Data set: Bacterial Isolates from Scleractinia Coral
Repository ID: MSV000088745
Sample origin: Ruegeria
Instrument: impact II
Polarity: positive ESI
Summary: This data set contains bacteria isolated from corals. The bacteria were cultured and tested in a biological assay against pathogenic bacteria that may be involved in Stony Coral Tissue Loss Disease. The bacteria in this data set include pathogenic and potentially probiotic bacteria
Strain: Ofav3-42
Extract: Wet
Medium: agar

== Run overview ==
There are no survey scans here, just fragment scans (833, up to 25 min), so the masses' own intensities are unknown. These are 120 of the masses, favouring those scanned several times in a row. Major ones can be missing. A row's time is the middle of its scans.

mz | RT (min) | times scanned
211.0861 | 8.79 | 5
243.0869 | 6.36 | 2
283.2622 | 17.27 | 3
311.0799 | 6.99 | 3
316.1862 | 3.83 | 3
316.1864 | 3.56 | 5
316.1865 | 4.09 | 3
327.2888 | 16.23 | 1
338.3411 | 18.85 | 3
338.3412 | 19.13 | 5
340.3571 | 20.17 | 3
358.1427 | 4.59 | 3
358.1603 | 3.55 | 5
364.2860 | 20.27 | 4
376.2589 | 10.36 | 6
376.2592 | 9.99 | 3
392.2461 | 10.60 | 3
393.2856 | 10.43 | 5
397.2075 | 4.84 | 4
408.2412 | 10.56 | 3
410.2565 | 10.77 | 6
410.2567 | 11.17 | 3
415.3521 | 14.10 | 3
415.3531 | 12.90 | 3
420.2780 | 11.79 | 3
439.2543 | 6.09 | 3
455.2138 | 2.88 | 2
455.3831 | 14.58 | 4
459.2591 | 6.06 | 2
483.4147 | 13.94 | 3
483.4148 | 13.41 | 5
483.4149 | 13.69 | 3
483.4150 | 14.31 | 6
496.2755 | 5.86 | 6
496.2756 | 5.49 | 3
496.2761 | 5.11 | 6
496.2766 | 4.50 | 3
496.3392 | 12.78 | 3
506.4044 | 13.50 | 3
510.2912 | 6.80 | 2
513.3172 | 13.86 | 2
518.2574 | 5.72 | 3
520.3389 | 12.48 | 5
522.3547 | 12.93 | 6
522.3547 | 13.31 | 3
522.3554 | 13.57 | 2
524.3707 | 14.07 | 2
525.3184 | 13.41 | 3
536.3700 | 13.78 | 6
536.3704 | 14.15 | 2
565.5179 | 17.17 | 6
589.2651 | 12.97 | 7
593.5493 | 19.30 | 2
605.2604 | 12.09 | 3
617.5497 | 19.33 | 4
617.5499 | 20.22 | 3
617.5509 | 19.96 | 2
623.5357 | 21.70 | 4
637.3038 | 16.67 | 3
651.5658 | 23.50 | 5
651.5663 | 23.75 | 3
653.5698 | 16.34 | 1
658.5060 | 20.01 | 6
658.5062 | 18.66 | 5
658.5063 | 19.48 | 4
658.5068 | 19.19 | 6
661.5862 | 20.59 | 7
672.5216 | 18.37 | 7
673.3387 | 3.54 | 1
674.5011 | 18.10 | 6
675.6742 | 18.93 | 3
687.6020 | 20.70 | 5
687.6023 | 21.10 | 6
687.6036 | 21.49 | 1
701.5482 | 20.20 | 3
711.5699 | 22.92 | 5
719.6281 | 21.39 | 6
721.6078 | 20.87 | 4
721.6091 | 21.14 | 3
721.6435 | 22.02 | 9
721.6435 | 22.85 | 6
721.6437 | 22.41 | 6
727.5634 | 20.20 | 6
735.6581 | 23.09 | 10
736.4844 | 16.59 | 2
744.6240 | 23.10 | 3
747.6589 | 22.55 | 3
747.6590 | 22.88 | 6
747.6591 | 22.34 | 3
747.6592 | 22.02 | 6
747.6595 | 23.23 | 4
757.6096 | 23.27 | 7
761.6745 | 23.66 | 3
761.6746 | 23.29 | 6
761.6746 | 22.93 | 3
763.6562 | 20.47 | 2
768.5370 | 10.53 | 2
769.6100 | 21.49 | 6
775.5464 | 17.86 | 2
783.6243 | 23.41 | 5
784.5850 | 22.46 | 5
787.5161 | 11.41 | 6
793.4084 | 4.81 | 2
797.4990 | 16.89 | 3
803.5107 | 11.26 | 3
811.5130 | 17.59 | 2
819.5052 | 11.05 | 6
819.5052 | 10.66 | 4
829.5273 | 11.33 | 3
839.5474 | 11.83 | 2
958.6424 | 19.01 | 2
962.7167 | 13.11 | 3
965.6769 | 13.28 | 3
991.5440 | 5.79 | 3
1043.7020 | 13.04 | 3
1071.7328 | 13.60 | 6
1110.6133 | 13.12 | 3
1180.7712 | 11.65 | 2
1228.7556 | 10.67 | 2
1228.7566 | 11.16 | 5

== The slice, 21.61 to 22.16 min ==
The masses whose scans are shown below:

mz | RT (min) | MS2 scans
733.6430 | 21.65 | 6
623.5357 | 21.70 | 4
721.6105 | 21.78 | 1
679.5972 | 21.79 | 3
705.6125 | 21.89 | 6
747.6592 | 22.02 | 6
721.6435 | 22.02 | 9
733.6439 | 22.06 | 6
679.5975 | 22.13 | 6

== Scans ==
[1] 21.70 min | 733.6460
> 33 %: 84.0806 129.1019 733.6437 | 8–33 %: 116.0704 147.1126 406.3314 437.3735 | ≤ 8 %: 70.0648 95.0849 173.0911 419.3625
C45H85N2O5+; most likely C45H84N2O5 as [M+H]+. No structure assigned. (p = 0.86).
Ranked candidates for C45H84N2O5 [M+H]+: CCCCCCCCCC=CCCCCCCCC(=O)OC(C=CCCCCCCCCC)CCCCCCCCC(=O)NC(CCCN)C(=O)O, p=0.50; none of these, p=0.50
Peaks: m/z 70.0648 C4H8N+; m/z 84.0806 C5H10N+; m/z 116.0704 C5H10NO2+; m/z 129.1019 C6H13N2O+; m/z 147.1126 C6H15N2O2+; m/z 173.0911 C7H13N2O3+; m/z 406.3314 C25H44NO3+; m/z 419.3625 C26H47N2O2+; m/z 437.3735 C26H49N2O3+; m/z 733.6437 C45H85N2O5+ precursor

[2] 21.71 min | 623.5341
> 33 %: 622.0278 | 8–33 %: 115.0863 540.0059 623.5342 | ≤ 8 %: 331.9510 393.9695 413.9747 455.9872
Composition C37H71N2O5+; not identified further. A better scan would help confirm this. Some main peaks are unassigned, so the spectrum may be mixed.

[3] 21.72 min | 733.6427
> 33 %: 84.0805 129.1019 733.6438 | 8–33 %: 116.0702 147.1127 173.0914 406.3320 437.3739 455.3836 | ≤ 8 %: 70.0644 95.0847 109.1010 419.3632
C45H85N2O5+; most likely C45H84N2O5 as [M+H]+. No structure assigned. (p = 0.86).
Ranked candidates for C45H84N2O5 [M+H]+: CCCCCCCCCC=CCCCCCCCC(=O)OC(C=CCCCCCCCCC)CCCCCCCCC(=O)NC(CCCN)C(=O)O, p=0.50; none of these, p=0.50
Peaks: m/z 70.0644 C4H8N+; m/z 84.0805 C5H10N+; m/z 95.0847 C7H11+; m/z 109.1010 C8H13+; m/z 116.0702 C5H10NO2+; m/z 129.1019 C6H13N2O+; m/z 147.1127 C6H15N2O2+; m/z 173.0914 C7H13N2O3+; m/z 406.3320 C25H44NO3+; m/z 419.3632 C26H47N2O2+; m/z 437.3739 C26H49N2O3+; m/z 455.3836 C26H51N2O4+; m/z 733.6438 C45H85N2O5+ precursor

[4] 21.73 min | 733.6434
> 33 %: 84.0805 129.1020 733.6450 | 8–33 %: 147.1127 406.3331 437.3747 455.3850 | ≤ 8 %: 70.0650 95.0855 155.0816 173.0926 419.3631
C45H85N2O5+; most likely C45H84N2O5 as [M+H]+. No structure assigned. (p = 0.86).
Ranked candidates for C45H84N2O5 [M+H]+: CCCCCCCCCC=CCCCCCCCC(=O)OC(C=CCCCCCCCCC)CCCCCCCCC(=O)NC(CCCN)C(=O)O, p=0.50; none of these, p=0.50
Peaks: m/z 70.0650 C4H8N+; m/z 84.0805 C5H10N+; m/z 95.0855 C7H11+; m/z 129.1020 C6H13N2O+; m/z 147.1127 C6H15N2O2+; m/z 155.0816 C7H11N2O2+; m/z 173.0926 C7H13N2O3+; m/z 406.3331 C25H44NO3+; m/z 419.3631 C26H47N2O2+; m/z 437.3747 C26H49N2O3+; m/z 455.3850 C26H51N2O4+; m/z 733.6450 C45H85N2O5+ precursor

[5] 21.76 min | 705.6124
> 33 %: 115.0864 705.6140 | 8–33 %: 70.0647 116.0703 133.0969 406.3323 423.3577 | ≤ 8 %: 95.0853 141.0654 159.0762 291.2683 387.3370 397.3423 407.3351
C43H81N2O5+; most likely C43H80N2O5 as [M+H]+. No structure assigned. (p = 0.95).
Ranked candidates for C43H80N2O5 [M+H]+: CCCCCCCCC=CCCCCCCCC(=O)OC(C=CCCCCCCCC)CCCCCCCCC(=O)NC(CCCN)C(=O)O, p=0.17; CCCCCCCCC=CCCCCCCCC(=O)OC(CCCCCCCC=CCCCCCCCC)CC(=O)NC(CCCN)C(=O)O (in silico), p=0.08; CCCCCCC=CCC=CCCCCCCCCCC(=O)OC(CCCCCCCC)CCCCCCCC(=O)NC(CCCN)C(=O)O, p=0.04; none of these, p=0.71
Peaks: m/z 70.0647 C4H8N+; m/z 95.0853 C7H11+; m/z 115.0864 C5H11N2O+; m/z 116.0703 C5H10NO2+; m/z 133.0969 C5H13N2O2+; m/z 141.0654 C6H9N2O2+; m/z 159.0762 C6H11N2O3+; m/z 291.2683 C20H35O+; m/z 387.3370 C25H43N2O+; m/z 397.3423 C23H45N2O3+; m/z 406.3323 C25H44NO3+; m/z 423.3577 C25H47N2O3+; m/z 705.6140 C43H81N2O5+ precursor

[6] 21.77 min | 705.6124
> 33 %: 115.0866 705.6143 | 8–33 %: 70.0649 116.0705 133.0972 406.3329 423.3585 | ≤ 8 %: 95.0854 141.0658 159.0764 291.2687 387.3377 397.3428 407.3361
C43H81N2O5+; most likely C43H80N2O5 as [M+H]+. No structure assigned. (p = 0.96).
Ranked candidates for C43H80N2O5 [M+H]+: CCCCCCCCC=CCCCCCCCC(=O)OC(C=CCCCCCCCC)CCCCCCCCC(=O)NC(CCCN)C(=O)O, p=0.17; CCCCCCCCC=CCCCCCCCC(=O)OC(CCCCCCCC=CCCCCCCCC)CC(=O)NC(CCCN)C(=O)O (in silico), p=0.08; CCCCCCC=CCC=CCCCCCCCCCC(=O)OC(CCCCCCCC)CCCCCCCC(=O)NC(CCCN)C(=O)O, p=0.04; none of these, p=0.71
Peaks: m/z 70.0649 C4H8N+; m/z 95.0854 C7H11+; m/z 115.0866 C5H11N2O+; m/z 116.0705 C5H10NO2+; m/z 133.0972 C5H13N2O2+; m/z 141.0658 C6H9N2O2+; m/z 159.0764 C6H11N2O3+; m/z 291.2687 C20H35O+; m/z 387.3377 C25H43N2O+; m/z 397.3428 C23H45N2O3+; m/z 406.3329 C25H44NO3+; m/z 423.3585 C25H47N2O3+; m/z 705.6143 C43H81N2O5+ precursor

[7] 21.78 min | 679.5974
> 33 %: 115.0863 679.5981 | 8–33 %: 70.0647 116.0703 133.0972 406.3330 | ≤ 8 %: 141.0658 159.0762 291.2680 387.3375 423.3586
C41H79N2O5+; most likely C41H78N2O5 as [M+H]+. No structure assigned. (p = 0.99). Class: Carboxylic acids and derivatives.
Peaks: m/z 70.0647 C4H8N+; m/z 115.0863 C5H11N2O+; m/z 116.0703 C5H10NO2+; m/z 133.0972 C5H13N2O2+; m/z 291.2680 C20H35O+; m/z 406.3330 C25H44NO3+; m/z 423.3586 C25H47N2O3+; m/z 679.5981 C41H79N2O5+ precursor

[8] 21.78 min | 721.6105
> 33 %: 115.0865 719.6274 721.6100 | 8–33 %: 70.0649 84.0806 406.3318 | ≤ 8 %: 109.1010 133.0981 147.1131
C43H81N2O6+; most likely C43H80N2O6 as [M+H]+. No structure assigned. A better scan would help confirm this. (p = 0.81).
Peaks: m/z 70.0649 C4H8N+; m/z 84.0806 C5H10N+; m/z 109.1010 C8H13+; m/z 115.0865 C5H11N2O+; m/z 133.0981 C5H13N2O2+; m/z 147.1131 C6H15N2O2+; m/z 406.3318 C25H44NO3+; m/z 721.6100 C43H81N2O6+ precursor

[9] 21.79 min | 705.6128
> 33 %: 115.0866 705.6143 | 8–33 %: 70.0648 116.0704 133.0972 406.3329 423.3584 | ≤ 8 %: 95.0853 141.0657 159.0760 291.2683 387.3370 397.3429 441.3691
C43H81N2O5+; most likely C43H80N2O5 as [M+H]+. No structure assigned. (p = 0.96).
Ranked candidates for C43H80N2O5 [M+H]+: CCCCCCCCC=CCCCCCCCC(=O)OC(C=CCCCCCCCC)CCCCCCCCC(=O)NC(CCCN)C(=O)O, p=0.17; CCCCCCCCC=CCCCCCCCC(=O)OC(CCCCCCCC=CCCCCCCCC)CC(=O)NC(CCCN)C(=O)O (in silico), p=0.08; CCCCCCC=CCC=CCCCCCCCCCC(=O)OC(CCCCCCCC)CCCCCCCC(=O)NC(CCCN)C(=O)O, p=0.04; none of these, p=0.71
Peaks: m/z 70.0648 C4H8N+; m/z 95.0853 C7H11+; m/z 115.0866 C5H11N2O+; m/z 116.0704 C5H10NO2+; m/z 133.0972 C5H13N2O2+; m/z 159.0760 C6H11N2O3+; m/z 291.2683 C20H35O+; m/z 387.3370 C25H43N2O+; m/z 397.3429 C23H45N2O3+; m/z 406.3329 C25H44NO3+; m/z 423.3584 C25H47N2O3+; m/z 705.6143 C43H81N2O5+ precursor

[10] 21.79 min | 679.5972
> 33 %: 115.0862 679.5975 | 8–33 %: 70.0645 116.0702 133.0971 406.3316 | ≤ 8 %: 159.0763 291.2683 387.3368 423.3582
C41H79N2O5+; most likely C41H78N2O5 as [M+H]+. No structure assigned. (p = 0.99). Class: Carboxylic acids and derivatives.
Peaks: m/z 70.0645 C4H8N+; m/z 115.0862 C5H11N2O+; m/z 116.0702 C5H10NO2+; m/z 133.0971 C5H13N2O2+; m/z 159.0763 C6H11N2O3+; m/z 291.2683 C20H35O+; m/z 406.3316 C25H44NO3+; m/z 423.3582 C25H47N2O3+; m/z 679.5975 C41H79N2O5+ precursor

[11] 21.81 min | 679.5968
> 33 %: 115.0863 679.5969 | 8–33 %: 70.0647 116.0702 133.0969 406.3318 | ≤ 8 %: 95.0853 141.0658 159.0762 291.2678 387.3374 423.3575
C41H79N2O5+; most likely C41H78N2O5 as [M+H]+. No structure assigned. (p = 0.99). Class: Carboxylic acids and derivatives.
Peaks: m/z 70.0647 C4H8N+; m/z 115.0863 C5H11N2O+; m/z 116.0702 C5H10NO2+; m/z 133.0969 C5H13N2O2+; m/z 159.0762 C6H11N2O3+; m/z 291.2678 C20H35O+; m/z 406.3318 C25H44NO3+; m/z 423.3575 C25H47N2O3+; m/z 679.5969 C41H79N2O5+ precursor

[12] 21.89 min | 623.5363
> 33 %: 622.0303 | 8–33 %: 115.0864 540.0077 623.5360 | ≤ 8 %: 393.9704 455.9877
Composition C37H71N2O5+; not identified further. A better scan would help confirm this. Some main peaks are unassigned, so the spectrum may be mixed.

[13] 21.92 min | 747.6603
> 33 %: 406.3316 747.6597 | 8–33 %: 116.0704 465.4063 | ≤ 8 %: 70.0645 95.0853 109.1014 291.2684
Low-mass fragments fit 116.0704 C5H10NO2+, 70.0645 C4H8N+. Tentative formulas, best first: C46H87N2O5+ 0.21. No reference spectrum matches.

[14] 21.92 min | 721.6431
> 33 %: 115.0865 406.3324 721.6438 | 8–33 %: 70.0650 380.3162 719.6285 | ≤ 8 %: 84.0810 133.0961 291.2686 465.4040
C44H85N2O5+; most likely C44H84N2O5 as [M+H]+. No structure assigned. (p = 0.72).
Ranked candidates for C44H84N2O5 [M+H]+: CCCCCCCCC=CCCCC(CCCCCCCC(=O)NC(CCCN)C(=O)O)OC(=O)CCCCCCCCCCCCCCCC, p=0.11; CCCCCCCCCCC=CCCCC(CCCCCCCC(=O)NC(CCCN)C(=O)O)OC(=O)CCCCCCCCCCCCCC, p=0.08; CCCCCCCCC=CCCCCCCCCCCCC(=O)OC(CCCCCCCC)CCCCCCCC(=O)NC(CCCN)C(=O)O, p=0.05; CCCCCCCCC=CCCCCCCCCCC(=O)OC(CCCCCCCCCC)CCCCCCCC(=O)NC(CCCN)C(=O)O, p=0.05; CCCCCCCCCC=CCCCCCCCCCC(=O)OC(CCCCCCCCC)CCCCCCCC(=O)NC(CCCN)C(=O)O, p=0.04; none of these, p=0.67
Peaks: m/z 70.0650 C4H8N+; m/z 84.0810 C5H10N+; m/z 115.0865 C5H11N2O+; m/z 133.0961 C5H13N2O2+; m/z 291.2686 C20H35O+; m/z 380.3162 C23H42NO3+; m/z 406.3324 C25H44NO3+; m/z 465.4040 C28H53N2O3+; m/z 721.6438 C44H85N2O5+ precursor

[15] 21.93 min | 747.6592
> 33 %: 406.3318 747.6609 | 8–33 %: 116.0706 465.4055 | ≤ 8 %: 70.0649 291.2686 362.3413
Low-mass fragments fit 116.0706 C5H10NO2+, 70.0649 C4H8N+. Tentative formulas, best first: C46H87N2O5+ 0.12. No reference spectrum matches.

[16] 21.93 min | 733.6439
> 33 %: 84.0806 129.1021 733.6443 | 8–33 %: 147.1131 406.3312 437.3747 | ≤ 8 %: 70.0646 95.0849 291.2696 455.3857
C45H85N2O5+; most likely C45H84N2O5 as [M+H]+. No structure assigned. (p = 0.86).
Ranked candidates for C45H84N2O5 [M+H]+: CCCCCCCCCC=CCCCCCCCC(=O)OC(C=CCCCCCCCCC)CCCCCCCCC(=O)NC(CCCN)C(=O)O, p=0.50; none of these, p=0.50
Peaks: m/z 70.0646 C4H8N+; m/z 84.0806 C5H10N+; m/z 129.1021 C6H13N2O+; m/z 147.1131 C6H15N2O2+; m/z 291.2696 C20H35O+; m/z 406.3312 C25H44NO3+; m/z 437.3747 C26H49N2O3+; m/z 455.3857 C26H51N2O4+; m/z 733.6443 C45H85N2O5+ precursor

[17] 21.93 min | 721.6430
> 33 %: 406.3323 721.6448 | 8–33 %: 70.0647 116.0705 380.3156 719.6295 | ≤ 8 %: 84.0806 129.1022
C44H85N2O5+; most likely C44H84N2O5 as [M+H]+. No structure assigned. (p = 0.84). Class: Carboxylic acids and derivatives. A better scan would help confirm this.
Ranked candidates for C44H84N2O5 [M+H]+: CCCCCCCCCC=CCCCCCCCC(=O)OC(CCCCCCCCCCC)CCCCCCCC(=O)NC(CCCN)C(=O)O, p=0.19; CCCCCCCCCCC=CCCCC(CCCCCCCC(=O)NC(CCCN)C(=O)O)OC(=O)CCCCCCCCCCCCCC, p=0.08; CCCCCCCCC=CCCCC(CCCCCCCC(=O)NC(CCCN)C(=O)O)OC(=O)CCCCCCCCCCCCCCCC, p=0.07; CCCCCCCCCCC=CCCCCCC(CCCCCCCC(=O)NC(CCCN)C(=O)O)OC(=O)CCCCCCCCCCCC, p=0.06; CCCCCCCCCC=CCCCCCCCCCC(=O)OC(CCCCCCCCC)CCCCCCCC(=O)NC(CCCN)C(=O)O, p=0.05; none of these, p=0.55
Peaks: m/z 70.0647 C4H8N+; m/z 84.0806 C5H10N+; m/z 116.0705 C5H10NO2+; m/z 129.1022 C6H13N2O+; m/z 380.3156 C23H42NO3+; m/z 406.3323 C25H44NO3+; m/z 721.6448 C44H85N2O5+ precursor

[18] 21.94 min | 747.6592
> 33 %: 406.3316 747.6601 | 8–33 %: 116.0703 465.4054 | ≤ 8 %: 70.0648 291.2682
Low-mass fragments fit 116.0703 C5H10NO2+, 70.0648 C4H8N+. Tentative formulas, best first: C46H87N2O5+ 0.13. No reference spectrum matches.

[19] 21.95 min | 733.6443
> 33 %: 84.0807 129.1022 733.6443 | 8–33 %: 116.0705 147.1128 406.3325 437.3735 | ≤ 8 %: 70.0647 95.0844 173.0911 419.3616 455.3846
C45H85N2O5+; most likely C45H84N2O5 as [M+H]+. No structure assigned. (p = 0.86).
Ranked candidates for C45H84N2O5 [M+H]+: CCCCCCCCCC=CCCCCCCCC(=O)OC(C=CCCCCCCCCC)CCCCCCCCC(=O)NC(CCCN)C(=O)O, p=0.50; none of these, p=0.50
Peaks: m/z 70.0647 C4H8N+; m/z 84.0807 C5H10N+; m/z 116.0705 C5H10NO2+; m/z 129.1022 C6H13N2O+; m/z 147.1128 C6H15N2O2+; m/z 173.0911 C7H13N2O3+; m/z 406.3325 C25H44NO3+; m/z 419.3616 C26H47N2O2+; m/z 437.3735 C26H49N2O3+; m/z 455.3846 C26H51N2O4+; m/z 733.6443 C45H85N2O5+ precursor

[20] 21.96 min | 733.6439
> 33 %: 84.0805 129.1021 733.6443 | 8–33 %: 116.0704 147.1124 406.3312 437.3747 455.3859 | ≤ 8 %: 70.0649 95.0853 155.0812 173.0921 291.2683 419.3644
C45H85N2O5+; most likely C45H84N2O5 as [M+H]+. No structure assigned. (p = 0.86).
Ranked candidates for C45H84N2O5 [M+H]+: CCCCCCCCCC=CCCCCCCCC(=O)OC(C=CCCCCCCCCC)CCCCCCCCC(=O)NC(CCCN)C(=O)O, p=0.50; none of these, p=0.50
Peaks: m/z 70.0649 C4H8N+; m/z 84.0805 C5H10N+; m/z 116.0704 C5H10NO2+; m/z 129.1021 C6H13N2O+; m/z 147.1124 C6H15N2O2+; m/z 155.0812 C7H11N2O2+; m/z 173.0921 C7H13N2O3+; m/z 291.2683 C20H35O+; m/z 406.3312 C25H44NO3+; m/z 419.3644 C26H47N2O2+; m/z 437.3747 C26H49N2O3+; m/z 455.3859 C26H51N2O4+; m/z 733.6443 C45H85N2O5+ precursor

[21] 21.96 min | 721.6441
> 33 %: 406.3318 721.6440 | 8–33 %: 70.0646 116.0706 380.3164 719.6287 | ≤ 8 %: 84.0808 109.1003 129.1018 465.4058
C44H85N2O5+; most likely C44H84N2O5 as [M+H]+. No structure assigned. (p = 0.88). Class: Carboxylic acids and derivatives. A better scan would help confirm this.
Ranked candidates for C44H84N2O5 [M+H]+: CCCCCCCCCC=CCCCCCCCC(=O)OC(CCCCCCCCCCC)CCCCCCCC(=O)NC(CCCN)C(=O)O, p=0.19; CCCCCCCCCCC=CCCCC(CCCCCCCC(=O)NC(CCCN)C(=O)O)OC(=O)CCCCCCCCCCCCCC, p=0.08; CCCCCCCCC=CCCCC(CCCCCCCC(=O)NC(CCCN)C(=O)O)OC(=O)CCCCCCCCCCCCCCCC, p=0.07; CCCCCCCCCCC=CCCCCCC(CCCCCCCC(=O)NC(CCCN)C(=O)O)OC(=O)CCCCCCCCCCCC, p=0.06; CCCCCCCCCC=CCCCCCCCCCC(=O)OC(CCCCCCCCC)CCCCCCCC(=O)NC(CCCN)C(=O)O, p=0.05; none of these, p=0.55
Peaks: m/z 70.0646 C4H8N+; m/z 84.0808 C5H10N+; m/z 109.1003 C8H13+; m/z 116.0706 C5H10NO2+; m/z 129.1018 C6H13N2O+; m/z 380.3164 C23H42NO3+; m/z 406.3318 C25H44NO3+; m/z 465.4058 C28H53N2O3+; m/z 721.6440 C44H85N2O5+ precursor

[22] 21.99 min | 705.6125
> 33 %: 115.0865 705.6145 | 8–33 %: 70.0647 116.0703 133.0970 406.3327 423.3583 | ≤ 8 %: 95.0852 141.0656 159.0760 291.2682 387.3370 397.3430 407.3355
C43H81N2O5+; most likely C43H80N2O5 as [M+H]+. No structure assigned. (p = 0.95).
Ranked candidates for C43H80N2O5 [M+H]+: CCCCCCCCC=CCCCCCCCC(=O)OC(C=CCCCCCCCC)CCCCCCCCC(=O)NC(CCCN)C(=O)O, p=0.17; CCCCCCCCC=CCCCCCCCC(=O)OC(CCCCCCCC=CCCCCCCCC)CC(=O)NC(CCCN)C(=O)O (in silico), p=0.08; CCCCCCC=CCC=CCCCCCCCCCC(=O)OC(CCCCCCCC)CCCCCCCC(=O)NC(CCCN)C(=O)O, p=0.04; none of these, p=0.71
Peaks: m/z 70.0647 C4H8N+; m/z 95.0852 C7H11+; m/z 115.0865 C5H11N2O+; m/z 116.0703 C5H10NO2+; m/z 133.0970 C5H13N2O2+; m/z 141.0656 C6H9N2O2+; m/z 159.0760 C6H11N2O3+; m/z 291.2682 C20H35O+; m/z 387.3370 C25H43N2O+; m/z 397.3430 C23H45N2O3+; m/z 406.3327 C25H44NO3+; m/z 423.3583 C25H47N2O3+; m/z 705.6145 C43H81N2O5+ precursor

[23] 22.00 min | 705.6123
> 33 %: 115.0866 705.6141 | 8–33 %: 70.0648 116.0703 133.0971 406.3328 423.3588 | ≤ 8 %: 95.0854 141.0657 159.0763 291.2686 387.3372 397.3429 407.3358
C43H81N2O5+; most likely C43H80N2O5 as [M+H]+. No structure assigned. (p = 0.95).
Ranked candidates for C43H80N2O5 [M+H]+: CCCCCCCCC=CCCCCCCCC(=O)OC(C=CCCCCCCCC)CCCCCCCCC(=O)NC(CCCN)C(=O)O, p=0.17; CCCCCCCCC=CCCCCCCCC(=O)OC(CCCCCCCC=CCCCCCCCC)CC(=O)NC(CCCN)C(=O)O (in silico), p=0.08; CCCCCCC=CCC=CCCCCCCCCCC(=O)OC(CCCCCCCC)CCCCCCCC(=O)NC(CCCN)C(=O)O, p=0.04; none of these, p=0.71
Peaks: m/z 70.0648 C4H8N+; m/z 95.0854 C7H11+; m/z 115.0866 C5H11N2O+; m/z 116.0703 C5H10NO2+; m/z 133.0971 C5H13N2O2+; m/z 141.0657 C6H9N2O2+; m/z 159.0763 C6H11N2O3+; m/z 291.2686 C20H35O+; m/z 387.3372 C25H43N2O+; m/z 397.3429 C23H45N2O3+; m/z 406.3328 C25H44NO3+; m/z 423.3588 C25H47N2O3+; m/z 705.6141 C43H81N2O5+ precursor

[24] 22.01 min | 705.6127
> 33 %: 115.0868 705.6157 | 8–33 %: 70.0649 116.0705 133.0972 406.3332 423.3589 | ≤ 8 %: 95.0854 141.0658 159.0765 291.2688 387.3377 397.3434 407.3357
C43H81N2O5+; most likely C43H80N2O5 as [M+H]+. No structure assigned. (p = 0.95).
Ranked candidates for C43H80N2O5 [M+H]+: CCCCCCCCC=CCCCCCCCC(=O)OC(C=CCCCCCCCC)CCCCCCCCC(=O)NC(CCCN)C(=O)O, p=0.17; CCCCCCCCC=CCCCCCCCC(=O)OC(CCCCCCCC=CCCCCCCCC)CC(=O)NC(CCCN)C(=O)O (in silico), p=0.08; CCCCCCC=CCC=CCCCCCCCCCC(=O)OC(CCCCCCCC)CCCCCCCC(=O)NC(CCCN)C(=O)O, p=0.04; none of these, p=0.71
Peaks: m/z 70.0649 C4H8N+; m/z 95.0854 C7H11+; m/z 115.0868 C5H11N2O+; m/z 116.0705 C5H10NO2+; m/z 133.0972 C5H13N2O2+; m/z 141.0658 C6H9N2O2+; m/z 159.0765 C6H11N2O3+; m/z 291.2688 C20H35O+; m/z 387.3377 C25H43N2O+; m/z 397.3434 C23H45N2O3+; m/z 406.3332 C25H44NO3+; m/z 423.3589 C25H47N2O3+; m/z 705.6157 C43H81N2O5+ precursor

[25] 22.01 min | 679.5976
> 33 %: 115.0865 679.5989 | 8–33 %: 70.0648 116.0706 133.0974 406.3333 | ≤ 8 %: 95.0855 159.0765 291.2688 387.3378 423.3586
C41H79N2O5+; most likely C41H78N2O5 as [M+H]+. No structure assigned. (p = 0.99). Class: Carboxylic acids and derivatives.
Peaks: m/z 70.0648 C4H8N+; m/z 115.0865 C5H11N2O+; m/z 116.0706 C5H10NO2+; m/z 133.0974 C5H13N2O2+; m/z 159.0765 C6H11N2O3+; m/z 406.3333 C25H44NO3+; m/z 423.3586 C25H47N2O3+; m/z 679.5989 C41H79N2O5+ precursor

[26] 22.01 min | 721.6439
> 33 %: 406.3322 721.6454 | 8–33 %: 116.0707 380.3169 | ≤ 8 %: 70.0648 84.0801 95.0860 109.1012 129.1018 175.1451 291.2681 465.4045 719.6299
C44H85N2O5+; most likely C44H84N2O5 as [M+H]+. No structure assigned. (p = 0.89). Class: Carboxylic acids and derivatives. A better scan would help confirm this.
Ranked candidates for C44H84N2O5 [M+H]+: CCCCCCCCCC=CCCCCCCCC(=O)OC(CCCCCCCCCCC)CCCCCCCC(=O)NC(CCCN)C(=O)O, p=0.19; CCCCCCCCCCC=CCCCC(CCCCCCCC(=O)NC(CCCN)C(=O)O)OC(=O)CCCCCCCCCCCCCC, p=0.08; CCCCCCCCC=CCCCC(CCCCCCCC(=O)NC(CCCN)C(=O)O)OC(=O)CCCCCCCCCCCCCCCC, p=0.07; CCCCCCCCCCC=CCCCCCC(CCCCCCCC(=O)NC(CCCN)C(=O)O)OC(=O)CCCCCCCCCCCC, p=0.06; CCCCCCCCCC=CCCCCCCCCCC(=O)OC(CCCCCCCCC)CCCCCCCC(=O)NC(CCCN)C(=O)O, p=0.05; none of these, p=0.55
Peaks: m/z 70.0648 C4H8N+; m/z 84.0801 C5H10N+; m/z 95.0860 C7H11+; m/z 116.0707 C5H10NO2+; m/z 129.1018 C6H13N2O+; m/z 175.1451 C8H19N2O2+; m/z 291.2681 C20H35O+; m/z 380.3169 C23H42NO3+; m/z 406.3322 C25H44NO3+; m/z 465.4045 C28H53N2O3+; m/z 721.6454 C44H85N2O5+ precursor

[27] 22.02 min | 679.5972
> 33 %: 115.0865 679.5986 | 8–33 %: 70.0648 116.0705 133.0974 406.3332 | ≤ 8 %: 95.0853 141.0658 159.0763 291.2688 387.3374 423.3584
C41H79N2O5+; most likely C41H78N2O5 as [M+H]+. No structure assigned. (p = 0.99). Class: Carboxylic acids and derivatives.
Peaks: m/z 70.0648 C4H8N+; m/z 115.0865 C5H11N2O+; m/z 116.0705 C5H10NO2+; m/z 133.0974 C5H13N2O2+; m/z 159.0763 C6H11N2O3+; m/z 291.2688 C20H35O+; m/z 406.3332 C25H44NO3+; m/z 423.3584 C25H47N2O3+; m/z 679.5986 C41H79N2O5+ precursor

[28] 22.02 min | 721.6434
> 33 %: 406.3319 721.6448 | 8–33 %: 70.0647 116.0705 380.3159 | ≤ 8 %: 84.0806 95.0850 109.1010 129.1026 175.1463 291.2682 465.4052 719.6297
C44H85N2O5+; most likely C44H84N2O5 as [M+H]+. No structure assigned. (p = 0.86). Class: Carboxylic acids and derivatives. A better scan would help confirm this.
Ranked candidates for C44H84N2O5 [M+H]+: CCCCCCCCCC=CCCCCCCCC(=O)OC(CCCCCCCCCCC)CCCCCCCC(=O)NC(CCCN)C(=O)O, p=0.19; CCCCCCCCCCC=CCCCC(CCCCCCCC(=O)NC(CCCN)C(=O)O)OC(=O)CCCCCCCCCCCCCC, p=0.08; CCCCCCCCC=CCCCC(CCCCCCCC(=O)NC(CCCN)C(=O)O)OC(=O)CCCCCCCCCCCCCCCC, p=0.07; CCCCCCCCCCC=CCCCCCC(CCCCCCCC(=O)NC(CCCN)C(=O)O)OC(=O)CCCCCCCCCCCC, p=0.06; CCCCCCCCCC=CCCCCCCCCCC(=O)OC(CCCCCCCCC)CCCCCCCC(=O)NC(CCCN)C(=O)O, p=0.05; none of these, p=0.55
Peaks: m/z 70.0647 C4H8N+; m/z 95.0850 C7H11+; m/z 109.1010 C8H13+; m/z 116.0705 C5H10NO2+; m/z 129.1026 C6H13N2O+; m/z 291.2682 C20H35O+; m/z 380.3159 C23H42NO3+; m/z 406.3319 C25H44NO3+; m/z 465.4052 C28H53N2O3+; m/z 721.6448 C44H85N2O5+ precursor

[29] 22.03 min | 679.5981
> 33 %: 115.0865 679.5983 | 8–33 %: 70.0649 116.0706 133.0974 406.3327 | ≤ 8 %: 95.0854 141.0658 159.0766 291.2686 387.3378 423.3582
C41H79N2O5+; most likely C41H78N2O5 as [M+H]+. No structure assigned. (p = 0.99). Class: Carboxylic acids and derivatives.
Peaks: m/z 70.0649 C4H8N+; m/z 115.0865 C5H11N2O+; m/z 116.0706 C5H10NO2+; m/z 133.0974 C5H13N2O2+; m/z 159.0766 C6H11N2O3+; m/z 291.2686 C20H35O+; m/z 406.3327 C25H44NO3+; m/z 423.3582 C25H47N2O3+; m/z 679.5983 C41H79N2O5+ precursor

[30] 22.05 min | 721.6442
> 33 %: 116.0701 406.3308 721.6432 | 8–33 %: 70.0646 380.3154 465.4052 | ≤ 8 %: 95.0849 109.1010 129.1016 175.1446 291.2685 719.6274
C44H85N2O5+; most likely C44H84N2O5 as [M+H]+. No structure assigned. (p = 0.88). Class: Carboxylic acids and derivatives. A better scan would help confirm this.
Ranked candidates for C44H84N2O5 [M+H]+: CCCCCCCCCC=CCCCCCCCC(=O)OC(CCCCCCCCCCC)CCCCCCCC(=O)NC(CCCN)C(=O)O, p=0.19; CCCCCCCCCCC=CCCCC(CCCCCCCC(=O)NC(CCCN)C(=O)O)OC(=O)CCCCCCCCCCCCCC, p=0.08; CCCCCCCCC=CCCCC(CCCCCCCC(=O)NC(CCCN)C(=O)O)OC(=O)CCCCCCCCCCCCCCCC, p=0.07; CCCCCCCCCCC=CCCCCCC(CCCCCCCC(=O)NC(CCCN)C(=O)O)OC(=O)CCCCCCCCCCCC, p=0.06; CCCCCCCCCC=CCCCCCCCCCC(=O)OC(CCCCCCCCC)CCCCCCCC(=O)NC(CCCN)C(=O)O, p=0.05; none of these, p=0.55
Peaks: m/z 70.0646 C4H8N+; m/z 95.0849 C7H11+; m/z 116.0701 C5H10NO2+; m/z 129.1016 C6H13N2O+; m/z 291.2685 C20H35O+; m/z 380.3154 C23H42NO3+; m/z 406.3308 C25H44NO3+; m/z 465.4052 C28H53N2O3+; m/z 721.6432 C44H85N2O5+ precursor

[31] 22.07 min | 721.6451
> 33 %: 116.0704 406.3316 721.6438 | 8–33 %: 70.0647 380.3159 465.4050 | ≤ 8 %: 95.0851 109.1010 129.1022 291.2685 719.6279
C44H85N2O5+; most likely C44H84N2O5 as [M+H]+. No structure assigned. (p = 0.87). Class: Carboxylic acids and derivatives. A better scan would help confirm this.
Ranked candidates for C44H84N2O5 [M+H]+: CCCCCCCCCC=CCCCCCCCC(=O)OC(CCCCCCCCCCC)CCCCCCCC(=O)NC(CCCN)C(=O)O, p=0.19; CCCCCCCCCCC=CCCCC(CCCCCCCC(=O)NC(CCCN)C(=O)O)OC(=O)CCCCCCCCCCCCCC, p=0.08; CCCCCCCCC=CCCCC(CCCCCCCC(=O)NC(CCCN)C(=O)O)OC(=O)CCCCCCCCCCCCCCCC, p=0.07; CCCCCCCCCCC=CCCCCCC(CCCCCCCC(=O)NC(CCCN)C(=O)O)OC(=O)CCCCCCCCCCCC, p=0.06; CCCCCCCCCC=CCCCCCCCCCC(=O)OC(CCCCCCCCC)CCCCCCCC(=O)NC(CCCN)C(=O)O, p=0.05; none of these, p=0.55
Peaks: m/z 70.0647 C4H8N+; m/z 116.0704 C5H10NO2+; m/z 291.2685 C20H35O+; m/z 380.3159 C23H42NO3+; m/z 406.3316 C25H44NO3+; m/z 465.4050 C28H53N2O3+; m/z 721.6438 C44H85N2O5+ precursor

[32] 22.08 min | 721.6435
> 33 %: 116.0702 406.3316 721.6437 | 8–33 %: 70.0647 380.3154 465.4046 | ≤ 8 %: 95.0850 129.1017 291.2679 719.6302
C44H85N2O5+; most likely C44H84N2O5 as [M+H]+. No structure assigned. (p = 0.86). Class: Carboxylic acids and derivatives. A better scan would help confirm this.
Ranked candidates for C44H84N2O5 [M+H]+: CCCCCCCCCC=CCCCCCCCC(=O)OC(CCCCCCCCCCC)CCCCCCCC(=O)NC(CCCN)C(=O)O, p=0.19; CCCCCCCCCCC=CCCCC(CCCCCCCC(=O)NC(CCCN)C(=O)O)OC(=O)CCCCCCCCCCCCCC, p=0.08; CCCCCCCCC=CCCCC(CCCCCCCC(=O)NC(CCCN)C(=O)O)OC(=O)CCCCCCCCCCCCCCCC, p=0.07; CCCCCCCCCCC=CCCCCCC(CCCCCCCC(=O)NC(CCCN)C(=O)O)OC(=O)CCCCCCCCCCCC, p=0.06; CCCCCCCCCC=CCCCCCCCCCC(=O)OC(CCCCCCCCC)CCCCCCCC(=O)NC(CCCN)C(=O)O, p=0.05; none of these, p=0.55
Peaks: m/z 70.0647 C4H8N+; m/z 95.0850 C7H11+; m/z 116.0702 C5H10NO2+; m/z 291.2679 C20H35O+; m/z 380.3154 C23H42NO3+; m/z 406.3316 C25H44NO3+; m/z 465.4046 C28H53N2O3+; m/z 721.6437 C44H85N2O5+ precursor

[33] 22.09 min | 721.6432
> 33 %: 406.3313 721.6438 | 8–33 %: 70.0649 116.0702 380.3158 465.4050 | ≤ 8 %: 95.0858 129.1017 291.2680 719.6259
C44H85N2O5+; most likely C44H84N2O5 as [M+H]+. No structure assigned. (p = 0.85). Class: Carboxylic acids and derivatives. A better scan would help confirm this.
Ranked candidates for C44H84N2O5 [M+H]+: CCCCCCCCCC=CCCCCCCCC(=O)OC(CCCCCCCCCCC)CCCCCCCC(=O)NC(CCCN)C(=O)O, p=0.19; CCCCCCCCCCC=CCCCC(CCCCCCCC(=O)NC(CCCN)C(=O)O)OC(=O)CCCCCCCCCCCCCC, p=0.08; CCCCCCCCC=CCCCC(CCCCCCCC(=O)NC(CCCN)C(=O)O)OC(=O)CCCCCCCCCCCCCCCC, p=0.07; CCCCCCCCCCC=CCCCCCC(CCCCCCCC(=O)NC(CCCN)C(=O)O)OC(=O)CCCCCCCCCCCC, p=0.06; CCCCCCCCCC=CCCCCCCCCCC(=O)OC(CCCCCCCCC)CCCCCCCC(=O)NC(CCCN)C(=O)O, p=0.05; none of these, p=0.55
Peaks: m/z 70.0649 C4H8N+; m/z 95.0858 C7H11+; m/z 116.0702 C5H10NO2+; m/z 129.1017 C6H13N2O+; m/z 291.2680 C20H35O+; m/z 380.3158 C23H42NO3+; m/z 406.3313 C25H44NO3+; m/z 465.4050 C28H53N2O3+; m/z 721.6438 C44H85N2O5+ precursor

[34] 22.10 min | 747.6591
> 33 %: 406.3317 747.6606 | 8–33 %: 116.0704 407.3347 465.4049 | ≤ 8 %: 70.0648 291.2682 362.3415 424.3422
Low-mass fragments fit 116.0704 C5H10NO2+, 70.0648 C4H8N+. No formula scored well. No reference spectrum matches.

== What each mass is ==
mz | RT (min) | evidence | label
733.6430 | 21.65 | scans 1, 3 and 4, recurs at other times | probably C45H84N2O5 [M+H]+ (perhaps background, or a peak's tail)
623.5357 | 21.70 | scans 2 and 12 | probably C37H71N2O5+ (the spectrum may be mixed)
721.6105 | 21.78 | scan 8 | probably C43H80N2O6 [M+H]+
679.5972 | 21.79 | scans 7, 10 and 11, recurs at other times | probably C41H78N2O5 [M+H]+ (perhaps background, or a peak's tail)
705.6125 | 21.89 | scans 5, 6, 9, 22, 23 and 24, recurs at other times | probably C43H80N2O5 [M+H]+ (perhaps background, or a peak's tail)
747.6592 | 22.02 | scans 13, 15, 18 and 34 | unknown
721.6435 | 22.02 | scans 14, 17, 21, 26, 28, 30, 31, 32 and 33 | probably C44H84N2O5 [M+H]+
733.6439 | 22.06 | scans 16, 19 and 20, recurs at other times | probably C45H84N2O5 [M+H]+ (perhaps background, or a peak's tail)
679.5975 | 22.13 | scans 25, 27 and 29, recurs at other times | probably C41H78N2O5 [M+H]+ (perhaps background, or a peak's tail)